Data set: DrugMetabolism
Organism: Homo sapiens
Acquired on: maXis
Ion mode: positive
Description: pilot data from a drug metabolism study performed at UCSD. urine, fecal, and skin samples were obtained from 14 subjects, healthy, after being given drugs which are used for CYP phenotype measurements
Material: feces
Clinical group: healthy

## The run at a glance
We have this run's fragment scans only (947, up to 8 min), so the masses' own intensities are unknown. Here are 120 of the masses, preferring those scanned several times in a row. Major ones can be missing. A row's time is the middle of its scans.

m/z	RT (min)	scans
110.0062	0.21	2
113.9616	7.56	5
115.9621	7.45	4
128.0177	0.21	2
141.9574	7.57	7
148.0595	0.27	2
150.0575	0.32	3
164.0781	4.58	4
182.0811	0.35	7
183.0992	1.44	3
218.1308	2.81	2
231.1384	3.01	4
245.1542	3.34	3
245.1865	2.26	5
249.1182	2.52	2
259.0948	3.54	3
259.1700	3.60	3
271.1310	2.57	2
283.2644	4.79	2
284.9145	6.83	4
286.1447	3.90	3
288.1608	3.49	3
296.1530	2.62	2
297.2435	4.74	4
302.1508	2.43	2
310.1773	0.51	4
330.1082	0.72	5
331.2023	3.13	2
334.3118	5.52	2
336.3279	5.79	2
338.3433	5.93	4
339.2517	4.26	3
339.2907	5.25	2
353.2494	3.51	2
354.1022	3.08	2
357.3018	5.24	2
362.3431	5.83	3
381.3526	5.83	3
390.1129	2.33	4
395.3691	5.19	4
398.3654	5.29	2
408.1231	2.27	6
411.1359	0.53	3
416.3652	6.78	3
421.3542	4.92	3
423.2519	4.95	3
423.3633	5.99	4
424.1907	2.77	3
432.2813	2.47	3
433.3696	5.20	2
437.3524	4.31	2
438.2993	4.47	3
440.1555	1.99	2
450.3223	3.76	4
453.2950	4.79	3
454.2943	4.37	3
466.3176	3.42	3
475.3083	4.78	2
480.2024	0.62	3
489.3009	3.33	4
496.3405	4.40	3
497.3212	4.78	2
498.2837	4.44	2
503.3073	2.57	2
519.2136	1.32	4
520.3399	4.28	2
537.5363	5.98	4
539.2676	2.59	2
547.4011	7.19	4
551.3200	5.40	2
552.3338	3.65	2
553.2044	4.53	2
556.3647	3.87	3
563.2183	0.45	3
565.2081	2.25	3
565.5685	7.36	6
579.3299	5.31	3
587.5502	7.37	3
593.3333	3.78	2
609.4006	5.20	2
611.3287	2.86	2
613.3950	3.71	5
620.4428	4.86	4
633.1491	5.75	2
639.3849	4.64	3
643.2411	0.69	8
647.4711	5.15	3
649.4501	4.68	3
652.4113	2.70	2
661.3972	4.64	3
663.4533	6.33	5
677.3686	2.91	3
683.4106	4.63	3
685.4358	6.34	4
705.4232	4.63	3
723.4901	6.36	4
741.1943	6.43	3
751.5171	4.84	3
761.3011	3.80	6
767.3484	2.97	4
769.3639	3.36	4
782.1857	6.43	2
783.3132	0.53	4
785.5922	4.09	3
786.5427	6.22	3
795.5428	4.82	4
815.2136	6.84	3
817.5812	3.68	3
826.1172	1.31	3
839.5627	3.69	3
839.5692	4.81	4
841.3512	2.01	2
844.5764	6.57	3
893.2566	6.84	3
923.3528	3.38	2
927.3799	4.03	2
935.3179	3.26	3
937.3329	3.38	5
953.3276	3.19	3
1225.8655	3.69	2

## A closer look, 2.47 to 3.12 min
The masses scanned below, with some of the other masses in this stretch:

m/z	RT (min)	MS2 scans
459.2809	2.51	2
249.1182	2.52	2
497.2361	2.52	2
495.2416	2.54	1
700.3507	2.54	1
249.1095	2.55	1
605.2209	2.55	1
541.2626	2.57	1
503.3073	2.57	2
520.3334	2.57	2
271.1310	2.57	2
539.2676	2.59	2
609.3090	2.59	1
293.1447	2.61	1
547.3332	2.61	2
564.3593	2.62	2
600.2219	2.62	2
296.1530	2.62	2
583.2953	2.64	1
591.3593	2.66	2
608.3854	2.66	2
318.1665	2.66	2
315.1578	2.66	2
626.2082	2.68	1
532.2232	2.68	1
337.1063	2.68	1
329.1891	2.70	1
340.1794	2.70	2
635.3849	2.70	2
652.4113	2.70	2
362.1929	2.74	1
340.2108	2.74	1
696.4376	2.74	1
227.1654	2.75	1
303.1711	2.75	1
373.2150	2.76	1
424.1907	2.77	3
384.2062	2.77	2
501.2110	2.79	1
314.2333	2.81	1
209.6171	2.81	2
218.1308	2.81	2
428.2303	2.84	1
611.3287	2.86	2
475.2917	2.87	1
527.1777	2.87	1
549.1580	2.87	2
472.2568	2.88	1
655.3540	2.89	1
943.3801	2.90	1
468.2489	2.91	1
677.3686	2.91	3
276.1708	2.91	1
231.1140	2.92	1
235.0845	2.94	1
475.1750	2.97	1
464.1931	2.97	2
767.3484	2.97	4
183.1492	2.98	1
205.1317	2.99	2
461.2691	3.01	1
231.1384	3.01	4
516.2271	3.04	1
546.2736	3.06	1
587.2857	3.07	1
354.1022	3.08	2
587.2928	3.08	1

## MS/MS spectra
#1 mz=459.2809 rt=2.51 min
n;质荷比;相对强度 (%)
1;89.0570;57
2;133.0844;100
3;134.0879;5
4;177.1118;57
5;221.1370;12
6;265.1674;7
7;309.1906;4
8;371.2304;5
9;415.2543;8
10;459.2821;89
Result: decaethylene glycol, C20H42O11, [M+H]+, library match (level 2). SMILES OCCOCCOCCOCCOCCOCCOCCOCCOCCOCCO.
Annotated peaks: 133.0844 C6H13O3+ | 177.1118 C8H17O4+ | 221.1370 C10H21O5+ | 309.1906 C14H29O7+ | 415.2543 C18H39O10+ | 459.2821 C20H43O11+ precursor

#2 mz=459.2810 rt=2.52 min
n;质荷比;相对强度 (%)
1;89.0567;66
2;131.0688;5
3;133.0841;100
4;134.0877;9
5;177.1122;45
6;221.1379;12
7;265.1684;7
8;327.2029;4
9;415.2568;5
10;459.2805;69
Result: [M+H]+ of decaethylene glycol (C20H42O11); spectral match. OCCOCCOCCOCCOCCOCCOCCOCCOCCOCCO.
Annotated peaks: 131.0688 C6H11O3+ | 133.0841 C6H13O3+ | 177.1122 C8H17O4+ | 221.1379 C10H21O5+ | 327.2029 C14H31O8+ | 459.2805 C20H43O11+ precursor

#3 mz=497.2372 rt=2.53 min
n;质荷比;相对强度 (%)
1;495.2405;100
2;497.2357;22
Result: Comes out with scan 1, and together they fit one molecule, C20H42O11, as [M+H]+ there and [M+K]+ here. The ion is then C20H42KO11+.

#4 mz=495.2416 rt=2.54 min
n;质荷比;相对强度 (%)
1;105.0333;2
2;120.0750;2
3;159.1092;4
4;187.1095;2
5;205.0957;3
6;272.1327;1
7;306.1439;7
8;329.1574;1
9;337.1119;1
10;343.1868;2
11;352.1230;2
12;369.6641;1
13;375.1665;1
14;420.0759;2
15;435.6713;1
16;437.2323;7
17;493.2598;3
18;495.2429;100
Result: Best ion formula, uncertain: C22H39O12+. A better scan would help confirm this.

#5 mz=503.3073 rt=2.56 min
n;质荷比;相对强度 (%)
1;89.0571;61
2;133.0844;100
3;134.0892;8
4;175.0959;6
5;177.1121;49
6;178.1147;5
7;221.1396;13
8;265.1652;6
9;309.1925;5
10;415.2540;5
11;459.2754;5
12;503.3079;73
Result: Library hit: undecaethylene glycol; C22H46O12; [M+H]+; C(COCCOCCOCCO)OCCOCCOCCOCCOCCOCCOCCO.
Annotated peaks: 133.0844 C6H13O3+ | 175.0959 C8H15O4+ | 177.1121 C8H17O4+ | 221.1396 C10H21O5+ | 265.1652 C12H25O6+ | 503.3079 C22H47O12+ precursor

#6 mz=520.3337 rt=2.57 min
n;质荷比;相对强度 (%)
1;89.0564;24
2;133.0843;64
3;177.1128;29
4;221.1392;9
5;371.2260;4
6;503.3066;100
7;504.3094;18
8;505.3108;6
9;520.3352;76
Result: Elutes with scan 5, and the two masses fit one molecule, C22H46O12, as [M+H]+ there and [M+NH4]+ here. [M+NH4]+ of C22H46O12, probably undecaethylene glycol, OCCOCCOCCOCCOCCOCCOCCOCCOCCOCCOCCO. (p = 0.86).
Annotated peaks: 133.0843 C6H13O3+ | 177.1128 C8H17O4+ | 221.1392 C10H21O5+ | 371.2260 C16H35O9+ | 503.3066 C22H47O12+ | 520.3352 C22H50NO12+ precursor
Candidates for C22H46O12 [M+NH4]+, with the chance of each: undecaethylene glycol, OCCOCCOCCOCCOCCOCCOCCOCCOCCOCCOCCO (0.86) | other (0.14)

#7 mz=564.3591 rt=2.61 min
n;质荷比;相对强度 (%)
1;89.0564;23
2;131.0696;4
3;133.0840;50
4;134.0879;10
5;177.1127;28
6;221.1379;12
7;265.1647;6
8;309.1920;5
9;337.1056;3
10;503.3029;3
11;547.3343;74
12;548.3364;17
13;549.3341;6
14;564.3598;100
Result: Formula C24H50O13, ion [M+NH4]+. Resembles dodecaethylene glycol (O(CCOCCOCCOCCO)CCOCCOCCOCCOCCOCCOCCOCCO) but not peak for peak; possibly an isomer.
Annotated peaks: 131.0696 C6H11O3+ | 133.0840 C6H13O3+ | 177.1127 C8H17O4+ | 221.1379 C10H21O5+ | 265.1647 C12H25O6+ | 503.3029 C22H47O12+ | 547.3343 C24H51O13+ | 564.3598 C24H54NO13+ precursor

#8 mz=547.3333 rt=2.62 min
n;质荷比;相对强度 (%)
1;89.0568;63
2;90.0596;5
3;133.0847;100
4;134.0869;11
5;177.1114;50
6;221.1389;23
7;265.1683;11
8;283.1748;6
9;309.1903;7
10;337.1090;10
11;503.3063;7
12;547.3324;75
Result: Elutes with scan 7, and the two masses fit one molecule, C24H50O13, as [M+NH4]+ there and [M+H]+ here. Tentatively dodecaethylene glycol, OCCOCCOCCOCCOCCOCCOCCOCCOCCOCCOCCOCCO (C24H50O13, [M+H]+). (p = 0.70).
Annotated peaks: 133.0847 C6H13O3+ | 177.1114 C8H17O4+ | 221.1389 C10H21O5+ | 283.1748 C12H27O7+ | 309.1903 C14H29O7+ | 503.3063 C22H47O12+ | 547.3324 C24H51O13+ precursor
Candidates for C24H50O13 [M+H]+, with the chance of each: dodecaethylene glycol, OCCOCCOCCOCCOCCOCCOCCOCCOCCOCCOCCOCCO (0.70) | other (0.30)

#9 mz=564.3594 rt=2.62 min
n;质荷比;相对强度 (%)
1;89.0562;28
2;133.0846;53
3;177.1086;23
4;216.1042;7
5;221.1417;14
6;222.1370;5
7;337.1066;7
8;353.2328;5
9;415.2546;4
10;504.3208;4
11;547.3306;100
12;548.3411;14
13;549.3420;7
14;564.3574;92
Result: [M+NH4]+ of C24H50O13, probably dodecaethylene glycol, OCCOCCOCCOCCOCCOCCOCCOCCOCCOCCOCCOCCO. A better scan would help confirm this. (p = 0.80).
Annotated peaks: 133.0846 C6H13O3+ | 547.3306 C24H51O13+ | 564.3574 C24H54NO13+ precursor
Candidates for C24H50O13 [M+NH4]+, with the chance of each: dodecaethylene glycol, OCCOCCOCCOCCOCCOCCOCCOCCOCCOCCOCCOCCO (0.80) | other (0.20)

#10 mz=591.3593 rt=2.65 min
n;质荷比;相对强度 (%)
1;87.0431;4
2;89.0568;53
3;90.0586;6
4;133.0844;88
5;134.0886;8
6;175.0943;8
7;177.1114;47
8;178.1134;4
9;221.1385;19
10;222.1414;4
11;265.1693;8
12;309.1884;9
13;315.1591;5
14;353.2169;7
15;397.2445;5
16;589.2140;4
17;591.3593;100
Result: C26H54O14, seen as [M+H]+; assigned to HO-PEG13-OH, OCCOCCOCCOCCOCCOCCOCCOCCOCCOCCOCCOCCOCCO. (p = 0.91).
Annotated peaks: 87.0431 C4H7O2+ | 133.0844 C6H13O3+ | 175.0943 C8H15O4+ | 177.1114 C8H17O4+ | 221.1385 C10H21O5+ | 309.1884 C14H29O7+ | 315.1591 C19H23O4+ | 353.2169 C16H33O8+ | 397.2445 C18H37O9+ | 591.3593 C26H55O14+ precursor
Candidates for C26H54O14 [M+H]+, with the chance of each: HO-PEG13-OH, OCCOCCOCCOCCOCCOCCOCCOCCOCCOCCOCCOCCOCCO (0.91) | other (0.09)

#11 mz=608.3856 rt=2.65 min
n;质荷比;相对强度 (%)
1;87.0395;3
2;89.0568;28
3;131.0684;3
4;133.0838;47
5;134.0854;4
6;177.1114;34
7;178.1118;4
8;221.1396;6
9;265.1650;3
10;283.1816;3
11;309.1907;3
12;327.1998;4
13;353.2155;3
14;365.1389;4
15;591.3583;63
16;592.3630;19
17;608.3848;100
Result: Comes out with scan 10, and the two masses fit one molecule, C26H54O14, as [M+H]+ there and [M+NH4]+ here. C26H54O14, seen as [M+NH4]+; assigned to HO-PEG13-OH, OCCOCCOCCOCCOCCOCCOCCOCCOCCOCCOCCOCCOCCO. A better scan would help confirm this. (p = 0.93).
Annotated peaks: 131.0684 C6H11O3+ | 177.1114 C8H17O4+ | 265.1650 C12H25O6+ | 309.1907 C14H29O7+ | 327.1998 C14H31O8+ | 591.3583 C26H55O14+ | 608.3848 C26H58NO14+ precursor
Candidates for C26H54O14 [M+NH4]+, with the chance of each: HO-PEG13-OH, OCCOCCOCCOCCOCCOCCOCCOCCOCCOCCOCCOCCOCCO (0.93) | other (0.07)

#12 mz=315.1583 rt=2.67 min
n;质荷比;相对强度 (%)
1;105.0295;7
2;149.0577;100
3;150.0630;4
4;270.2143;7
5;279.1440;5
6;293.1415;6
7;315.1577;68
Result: Likely formula C19H22O4 ([M+H]+, ion C19H23O4+). A better scan would help confirm this. (p = 0.82).
Annotated peaks: 149.0577 C9H9O2+ | 315.1577 C19H23O4+ precursor
Candidates for C19H22O4 [M+H]+, with the chance of each: Oc1ccc2cc1-c1cc(ccc1O)CCC(O)CC(O)CC2 (0.25) | other (0.75)

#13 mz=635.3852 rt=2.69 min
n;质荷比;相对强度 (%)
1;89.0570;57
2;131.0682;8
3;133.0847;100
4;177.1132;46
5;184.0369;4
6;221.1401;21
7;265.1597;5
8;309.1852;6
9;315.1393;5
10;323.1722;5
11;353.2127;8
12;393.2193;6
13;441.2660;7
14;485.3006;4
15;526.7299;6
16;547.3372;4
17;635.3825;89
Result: Ion formula C28H59O15+; adduct and structure open. A better scan would help confirm this.

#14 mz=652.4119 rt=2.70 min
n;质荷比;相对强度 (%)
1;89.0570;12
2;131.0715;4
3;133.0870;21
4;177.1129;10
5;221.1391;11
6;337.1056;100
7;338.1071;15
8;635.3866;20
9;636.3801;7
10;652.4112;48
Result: Ion formula C28H62NO15+; adduct and structure open.

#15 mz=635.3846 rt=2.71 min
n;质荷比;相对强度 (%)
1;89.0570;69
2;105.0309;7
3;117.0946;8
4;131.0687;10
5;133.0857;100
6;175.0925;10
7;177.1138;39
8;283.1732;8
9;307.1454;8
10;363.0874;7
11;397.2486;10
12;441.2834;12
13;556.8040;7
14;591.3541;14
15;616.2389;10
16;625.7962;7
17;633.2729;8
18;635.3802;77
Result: Best ion formula, uncertain: C28H59O15+. A better scan would help confirm this.

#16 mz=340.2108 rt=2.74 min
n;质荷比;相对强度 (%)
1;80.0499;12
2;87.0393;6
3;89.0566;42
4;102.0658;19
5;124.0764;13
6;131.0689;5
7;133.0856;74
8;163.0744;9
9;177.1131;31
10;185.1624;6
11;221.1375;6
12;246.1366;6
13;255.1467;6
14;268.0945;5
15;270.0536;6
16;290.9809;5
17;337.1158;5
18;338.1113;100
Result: By mass alone: 124.0764 C7H10NO+, 80.0499 C5H6N+.

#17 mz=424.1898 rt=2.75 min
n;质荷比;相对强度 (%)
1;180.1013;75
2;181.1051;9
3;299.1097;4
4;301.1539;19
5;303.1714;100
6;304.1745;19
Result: Ranked ion formulas (unconfirmed): C20H30N3O5S+ 0.11.

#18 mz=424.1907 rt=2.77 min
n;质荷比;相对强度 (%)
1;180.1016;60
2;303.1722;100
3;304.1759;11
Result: Ranked ion formulas (unconfirmed): C20H30N3O5S+ 0.11.

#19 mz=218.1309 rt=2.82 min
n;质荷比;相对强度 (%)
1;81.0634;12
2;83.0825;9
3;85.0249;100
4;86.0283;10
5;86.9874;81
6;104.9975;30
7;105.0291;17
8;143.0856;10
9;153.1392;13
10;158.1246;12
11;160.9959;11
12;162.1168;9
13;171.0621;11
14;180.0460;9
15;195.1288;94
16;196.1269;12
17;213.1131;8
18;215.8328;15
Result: By mass alone: 153.1392 C9H17N2+, 143.0856 C11H11+.

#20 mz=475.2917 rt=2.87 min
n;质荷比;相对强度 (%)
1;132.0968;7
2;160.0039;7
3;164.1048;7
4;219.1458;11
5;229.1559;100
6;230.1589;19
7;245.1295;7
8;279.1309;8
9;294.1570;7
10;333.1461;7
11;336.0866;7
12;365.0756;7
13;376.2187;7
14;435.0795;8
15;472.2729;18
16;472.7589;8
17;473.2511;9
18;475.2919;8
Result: Likely formula C25H38N4O5 ([M+H]+, ion C25H39N4O5+). A better scan would help confirm this. (p = 0.93).
Annotated peaks: 279.1309 C14H19N2O4+ | 333.1461 C17H21N2O5+ | 376.2187 C20H30N3O4+ | 475.2919 C25H39N4O5+ precursor
Candidates for C25H38N4O5 [M+H]+, with the chance of each: CCC(C)C(NC(=O)C1CCCN1C(=O)C(Cc1ccccc1)NC(=O)C(N)C(C)C)C(=O)O (in silico) (0.11) | CC(C)CC(NC(=O)C1CCCN1C(=O)C(Cc1ccccc1)NC(=O)C(N)C(C)C)C(=O)O (in silico) (0.04) | other (0.85)

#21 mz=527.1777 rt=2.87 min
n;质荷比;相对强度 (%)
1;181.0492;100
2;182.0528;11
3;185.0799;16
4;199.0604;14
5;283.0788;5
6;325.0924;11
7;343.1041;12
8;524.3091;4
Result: [M+H]+ of C24H30O13; a weak lead is COc1cc(C(=O)OCC2OC(Oc3cc(OC)c(OC)c(OC)c3)C(O)C(O)C2O)cc(OC)c1O or something close to it. (p = 0.52).
Annotated peaks: 181.0492 C9H9O4+ | 185.0799 C9H13O4+ | 199.0604 C9H11O5+ | 283.0788 C13H15O7+ | 325.0924 C15H17O8+ | 343.1041 C15H19O9+
Candidates for C24H30O13 [M+H]+, with the chance of each: COc1cc(C(=O)OCC2OC(Oc3cc(OC)c(OC)c(OC)c3)C(O)C(O)C2O)cc(OC)c1O (0.12) | COc1cc(OC)c(OC2OC(COC(=O)c3cc(OC)c(O)c(OC)c3)C(O)C(O)C2O)c(OC)c1 (in silico) (0.04) | other (0.84)

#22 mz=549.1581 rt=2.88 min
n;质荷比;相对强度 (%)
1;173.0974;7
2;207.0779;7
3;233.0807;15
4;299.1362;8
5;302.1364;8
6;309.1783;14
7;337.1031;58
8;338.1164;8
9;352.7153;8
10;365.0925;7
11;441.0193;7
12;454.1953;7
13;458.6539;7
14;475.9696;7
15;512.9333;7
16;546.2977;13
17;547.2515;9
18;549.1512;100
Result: Comes out with scan 21, and together they fit one molecule, C24H30O13, as [M+H]+ there and [M+Na]+ here. So this ion is probably C24H30NaO13+.

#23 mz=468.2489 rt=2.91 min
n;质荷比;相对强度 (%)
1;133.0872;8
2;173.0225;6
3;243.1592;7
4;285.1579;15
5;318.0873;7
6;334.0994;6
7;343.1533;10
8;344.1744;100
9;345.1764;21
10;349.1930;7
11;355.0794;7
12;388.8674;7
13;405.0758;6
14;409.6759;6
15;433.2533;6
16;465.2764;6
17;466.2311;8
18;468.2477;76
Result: Ranked ion formulas (unconfirmed): C26H34N3O5+ 0.17.

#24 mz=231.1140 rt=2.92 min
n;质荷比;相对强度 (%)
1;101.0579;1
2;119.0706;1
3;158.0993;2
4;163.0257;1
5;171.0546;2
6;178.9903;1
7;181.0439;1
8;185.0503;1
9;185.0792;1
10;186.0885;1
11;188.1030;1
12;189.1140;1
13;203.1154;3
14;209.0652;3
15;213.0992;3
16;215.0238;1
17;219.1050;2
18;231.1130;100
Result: Best ion formula, uncertain: C13H15N2O2+.

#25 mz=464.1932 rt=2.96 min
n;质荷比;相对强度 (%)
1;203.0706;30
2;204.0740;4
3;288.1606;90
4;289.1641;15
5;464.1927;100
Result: Likely formula C23H29NO9 ([M+H]+, ion C23H30NO9+). (p = 0.96).
Annotated peaks: 203.0706 C12H11O3+ | 288.1606 C17H22NO3+ | 464.1927 C23H30NO9+ precursor
Candidates for C23H29NO9 [M+H]+, with the chance of each: COc1cc(C=CC=CC(=O)N2CCCCC2)ccc1OC1OC(C(=O)O)C(O)C(O)C1O (in silico) (0.20) | other (0.80)

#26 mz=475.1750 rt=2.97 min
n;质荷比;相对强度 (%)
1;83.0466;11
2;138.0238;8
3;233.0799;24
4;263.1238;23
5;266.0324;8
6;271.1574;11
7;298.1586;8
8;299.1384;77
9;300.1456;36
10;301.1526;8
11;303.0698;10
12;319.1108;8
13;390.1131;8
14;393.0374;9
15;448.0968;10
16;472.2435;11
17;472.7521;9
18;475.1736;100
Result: Losses from the precursor: C6H8O6 to 299.1384.

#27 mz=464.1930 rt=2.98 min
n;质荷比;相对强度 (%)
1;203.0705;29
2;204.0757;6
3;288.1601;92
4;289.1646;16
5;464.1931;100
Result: Likely formula C23H29NO9 ([M+H]+, ion C23H30NO9+). (p = 0.96). Likely class: Organooxygen compounds.
Annotated peaks: 203.0705 C12H11O3+ | 288.1601 C17H22NO3+ | 464.1931 C23H30NO9+ precursor
Candidates for C23H29NO9 [M+H]+, with the chance of each: COc1cc(C=CC=CC(=O)N2CCCCC2)ccc1OC1OC(C(=O)O)C(O)C(O)C1O (in silico) (0.20) | other (0.80)

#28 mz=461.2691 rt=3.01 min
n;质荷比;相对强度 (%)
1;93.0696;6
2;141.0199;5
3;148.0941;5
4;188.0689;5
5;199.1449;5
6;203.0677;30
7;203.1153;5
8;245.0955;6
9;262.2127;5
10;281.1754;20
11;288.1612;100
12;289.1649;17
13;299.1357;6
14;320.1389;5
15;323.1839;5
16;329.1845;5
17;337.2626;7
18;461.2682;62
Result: Ranked ion formulas (unconfirmed): C22H41N2O6S+ 0.11. By mass alone: 93.0696 C7H9+.

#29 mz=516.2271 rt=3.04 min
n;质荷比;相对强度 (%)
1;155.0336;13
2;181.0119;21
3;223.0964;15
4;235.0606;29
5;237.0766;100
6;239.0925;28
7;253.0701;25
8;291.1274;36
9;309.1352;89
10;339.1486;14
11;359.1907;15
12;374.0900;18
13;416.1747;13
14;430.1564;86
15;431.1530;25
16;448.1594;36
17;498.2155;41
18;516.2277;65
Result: Losses from the precursor: H2O to 498.2155, C5H8 to 448.1594.

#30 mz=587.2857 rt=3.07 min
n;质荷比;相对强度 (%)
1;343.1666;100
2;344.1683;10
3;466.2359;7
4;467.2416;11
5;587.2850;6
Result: Likely formula C33H38N4O6 ([M+H]+, ion C33H39N4O6+). (p = 0.98). Likely class: Tetrapyrroles and derivatives.
Candidates for C33H38N4O6 [M+H]+, with the chance of each: C=CC1=C(C)C(Cc2[nH]c(C=C3N=C(CC4NC(=O)C(C)=C4C=C)C(C)=C3CCC(=O)O)c(CCC(=O)O)c2C)NC1=O (in silico) (0.13) | other (0.87)

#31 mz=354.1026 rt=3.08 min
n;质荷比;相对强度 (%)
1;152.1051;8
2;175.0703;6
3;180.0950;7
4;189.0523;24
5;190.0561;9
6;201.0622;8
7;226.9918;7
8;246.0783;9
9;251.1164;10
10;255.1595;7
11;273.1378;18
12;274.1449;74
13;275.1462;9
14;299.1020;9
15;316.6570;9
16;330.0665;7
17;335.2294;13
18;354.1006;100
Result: Likely formula C16H19NO6S ([M+H]+, ion C16H20NO6S+). A better scan would help confirm this. (p = 0.91).
Annotated peaks: 152.1051 C9H14NO+ | 189.0523 C11H9O3+ | 246.0783 C10H16NO4S+ | 274.1449 C16H20NO3+ | 354.1006 C16H20NO6S+ precursor
Candidates for C16H19NO6S [M+H]+, with the chance of each: O=C(C=CC=Cc1ccc(OS(=O)(=O)O)c(O)c1)N1CCCCC1 (in silico) (0.07) | O=C(C=CC=Cc1ccc(O)c(OS(=O)(=O)O)c1)N1CCCCC1 (in silico) (0.07) | other (0.86)

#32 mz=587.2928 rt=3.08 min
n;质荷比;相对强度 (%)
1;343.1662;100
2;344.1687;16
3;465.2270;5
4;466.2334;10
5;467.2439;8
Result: Likely formula C33H38N4O6 ([M+H]+, ion C33H39N4O6+). (p = 0.98).
Candidates for C33H38N4O6 [M+H]+, with the chance of each: C=CC1=C(C)C(Cc2[nH]c(C=C3N=C(CC4NC(=O)C(C)=C4C=C)C(C)=C3CCC(=O)O)c(CCC(=O)O)c2C)NC1=O (in silico) (0.13) | other (0.87)

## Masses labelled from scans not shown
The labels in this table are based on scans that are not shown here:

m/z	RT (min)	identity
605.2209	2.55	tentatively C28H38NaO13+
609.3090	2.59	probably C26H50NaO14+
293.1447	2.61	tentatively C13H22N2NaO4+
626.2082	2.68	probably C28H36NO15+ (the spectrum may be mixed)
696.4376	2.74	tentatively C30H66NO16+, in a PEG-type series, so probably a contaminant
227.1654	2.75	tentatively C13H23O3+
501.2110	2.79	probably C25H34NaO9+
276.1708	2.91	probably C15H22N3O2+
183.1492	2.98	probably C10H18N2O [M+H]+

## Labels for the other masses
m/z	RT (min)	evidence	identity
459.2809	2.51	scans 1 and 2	putatively decaethylene glycol, C20H42O11 [M+H]+, usually a lab contaminant
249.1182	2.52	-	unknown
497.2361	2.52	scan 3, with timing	probably [M+K]+ of the molecule that gives 459.2809 (putatively decaethylene glycol), usually a lab contaminant
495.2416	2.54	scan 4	tentatively C22H39O12+
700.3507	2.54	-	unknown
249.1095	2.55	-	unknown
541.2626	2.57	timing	probably [M+K]+ of the molecule that gives 503.3073 (putatively undecaethylene glycol), usually a lab contaminant
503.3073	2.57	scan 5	putatively undecaethylene glycol, C22H46O12 [M+H]+, usually a lab contaminant
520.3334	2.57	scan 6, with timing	probably [M+NH4]+ of the molecule that gives 503.3073 (putatively undecaethylene glycol), usually a lab contaminant
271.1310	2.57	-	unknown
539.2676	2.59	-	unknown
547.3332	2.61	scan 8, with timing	probably [M+H]+ of the molecule that gives 564.3593 (likely dodecaethylene glycol), usually a lab contaminant
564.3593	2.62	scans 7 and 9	likely dodecaethylene glycol, C24H50O13 [M+NH4]+, usually a lab contaminant
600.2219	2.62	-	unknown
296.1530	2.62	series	likely an ethoxylated polymer, one of a series 44.026 Da apart in neutral mass
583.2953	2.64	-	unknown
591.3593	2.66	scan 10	HO-PEG13-OH, C26H54O14 [M+H]+, usually a lab contaminant
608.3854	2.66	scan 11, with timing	probably [M+NH4]+ of the molecule that gives 591.3593 (HO-PEG13-OH), usually a lab contaminant
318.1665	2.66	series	likely an ethoxylated polymer, one of a series 44.026 Da apart in neutral mass
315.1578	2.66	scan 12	probably C19H22O4 [M+H]+
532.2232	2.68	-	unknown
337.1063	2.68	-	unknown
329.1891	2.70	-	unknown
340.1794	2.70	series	likely an ethoxylated polymer, one of a series 44.026 Da apart in neutral mass
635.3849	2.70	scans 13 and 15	probably C28H59O15+, in a PEG-type series, so probably a contaminant
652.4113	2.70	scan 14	probably C28H62NO15+, in a PEG-type series, so probably a contaminant
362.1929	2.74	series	likely an ethoxylated polymer, one of a series 44.026 Da apart in neutral mass
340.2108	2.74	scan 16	unknown
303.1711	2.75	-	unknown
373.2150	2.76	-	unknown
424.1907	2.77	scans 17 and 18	unknown
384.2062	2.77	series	likely an ethoxylated polymer, one of a series 44.026 Da apart in neutral mass
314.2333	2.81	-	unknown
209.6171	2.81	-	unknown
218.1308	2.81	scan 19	unknown
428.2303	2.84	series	likely an ethoxylated polymer, one of a series 44.026 Da apart in neutral mass
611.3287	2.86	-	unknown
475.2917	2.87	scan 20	probably C25H38N4O5 [M+H]+
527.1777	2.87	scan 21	tentatively COc1cc(C(=O)OCC2OC(Oc3cc(OC)c(OC)c(OC)c3)C(O)C(O)C2O)cc(OC)c1O or an isomer, C24H30O13 [M+H]+
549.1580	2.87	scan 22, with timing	probably [M+Na]+ of the molecule that gives 527.1777 (C24H30O13)
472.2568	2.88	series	likely an ethoxylated polymer, one of a series 44.026 Da apart in neutral mass
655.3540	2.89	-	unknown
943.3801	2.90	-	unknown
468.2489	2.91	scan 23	unknown
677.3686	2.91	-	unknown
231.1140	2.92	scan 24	tentatively C13H15N2O2+
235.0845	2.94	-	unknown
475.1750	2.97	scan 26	unknown
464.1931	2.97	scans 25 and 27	probably C23H29NO9 [M+H]+
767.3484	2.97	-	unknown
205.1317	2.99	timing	probably [M+Na]+ of the molecule that gives 183.1492 (C10H18N2O)
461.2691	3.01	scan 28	unknown
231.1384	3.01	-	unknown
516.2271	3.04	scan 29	unknown
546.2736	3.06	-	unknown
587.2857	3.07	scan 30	probably C33H38N4O6 [M+H]+
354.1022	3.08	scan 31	probably C16H19NO6S [M+H]+
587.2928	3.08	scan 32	probably C33H38N4O6 [M+H]+

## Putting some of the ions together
- At 2.51 min, 2 masses probably come from one molecule, putatively decaethylene glycol (C20H42O11), usually a lab contaminant: 459.2809 [M+H]+ and 497.2361 [M+K]+.
- At 2.57 min, 3 masses probably come from one molecule, putatively undecaethylene glycol (C22H46O12), usually a lab contaminant: 503.3073 [M+H]+, 520.3334 [M+NH4]+ and 541.2626 [M+K]+.
- At 2.62 min, 2 masses probably come from one molecule, likely dodecaethylene glycol (C24H50O13), usually a lab contaminant: 564.3593 [M+NH4]+ and 547.3332 [M+H]+.
- At 2.66 min, 2 masses probably come from one molecule, HO-PEG13-OH (C26H54O14), usually a lab contaminant: 591.3593 [M+H]+ and 608.3854 [M+NH4]+.
- At 2.87 min, 2 masses probably come from one molecule, tentatively COc1cc(C(=O)OCC2OC(Oc3cc(OC)c(OC)c(OC)c3)C(O)C(O)C2O)cc(OC)c1O or an isomer (C24H30O13): 527.1777 [M+H]+ and 549.1580 [M+Na]+.
- At 2.98 min, 2 masses probably come from one molecule, C10H18N2O: 183.1492 [M+H]+ and 205.1317 [M+Na]+.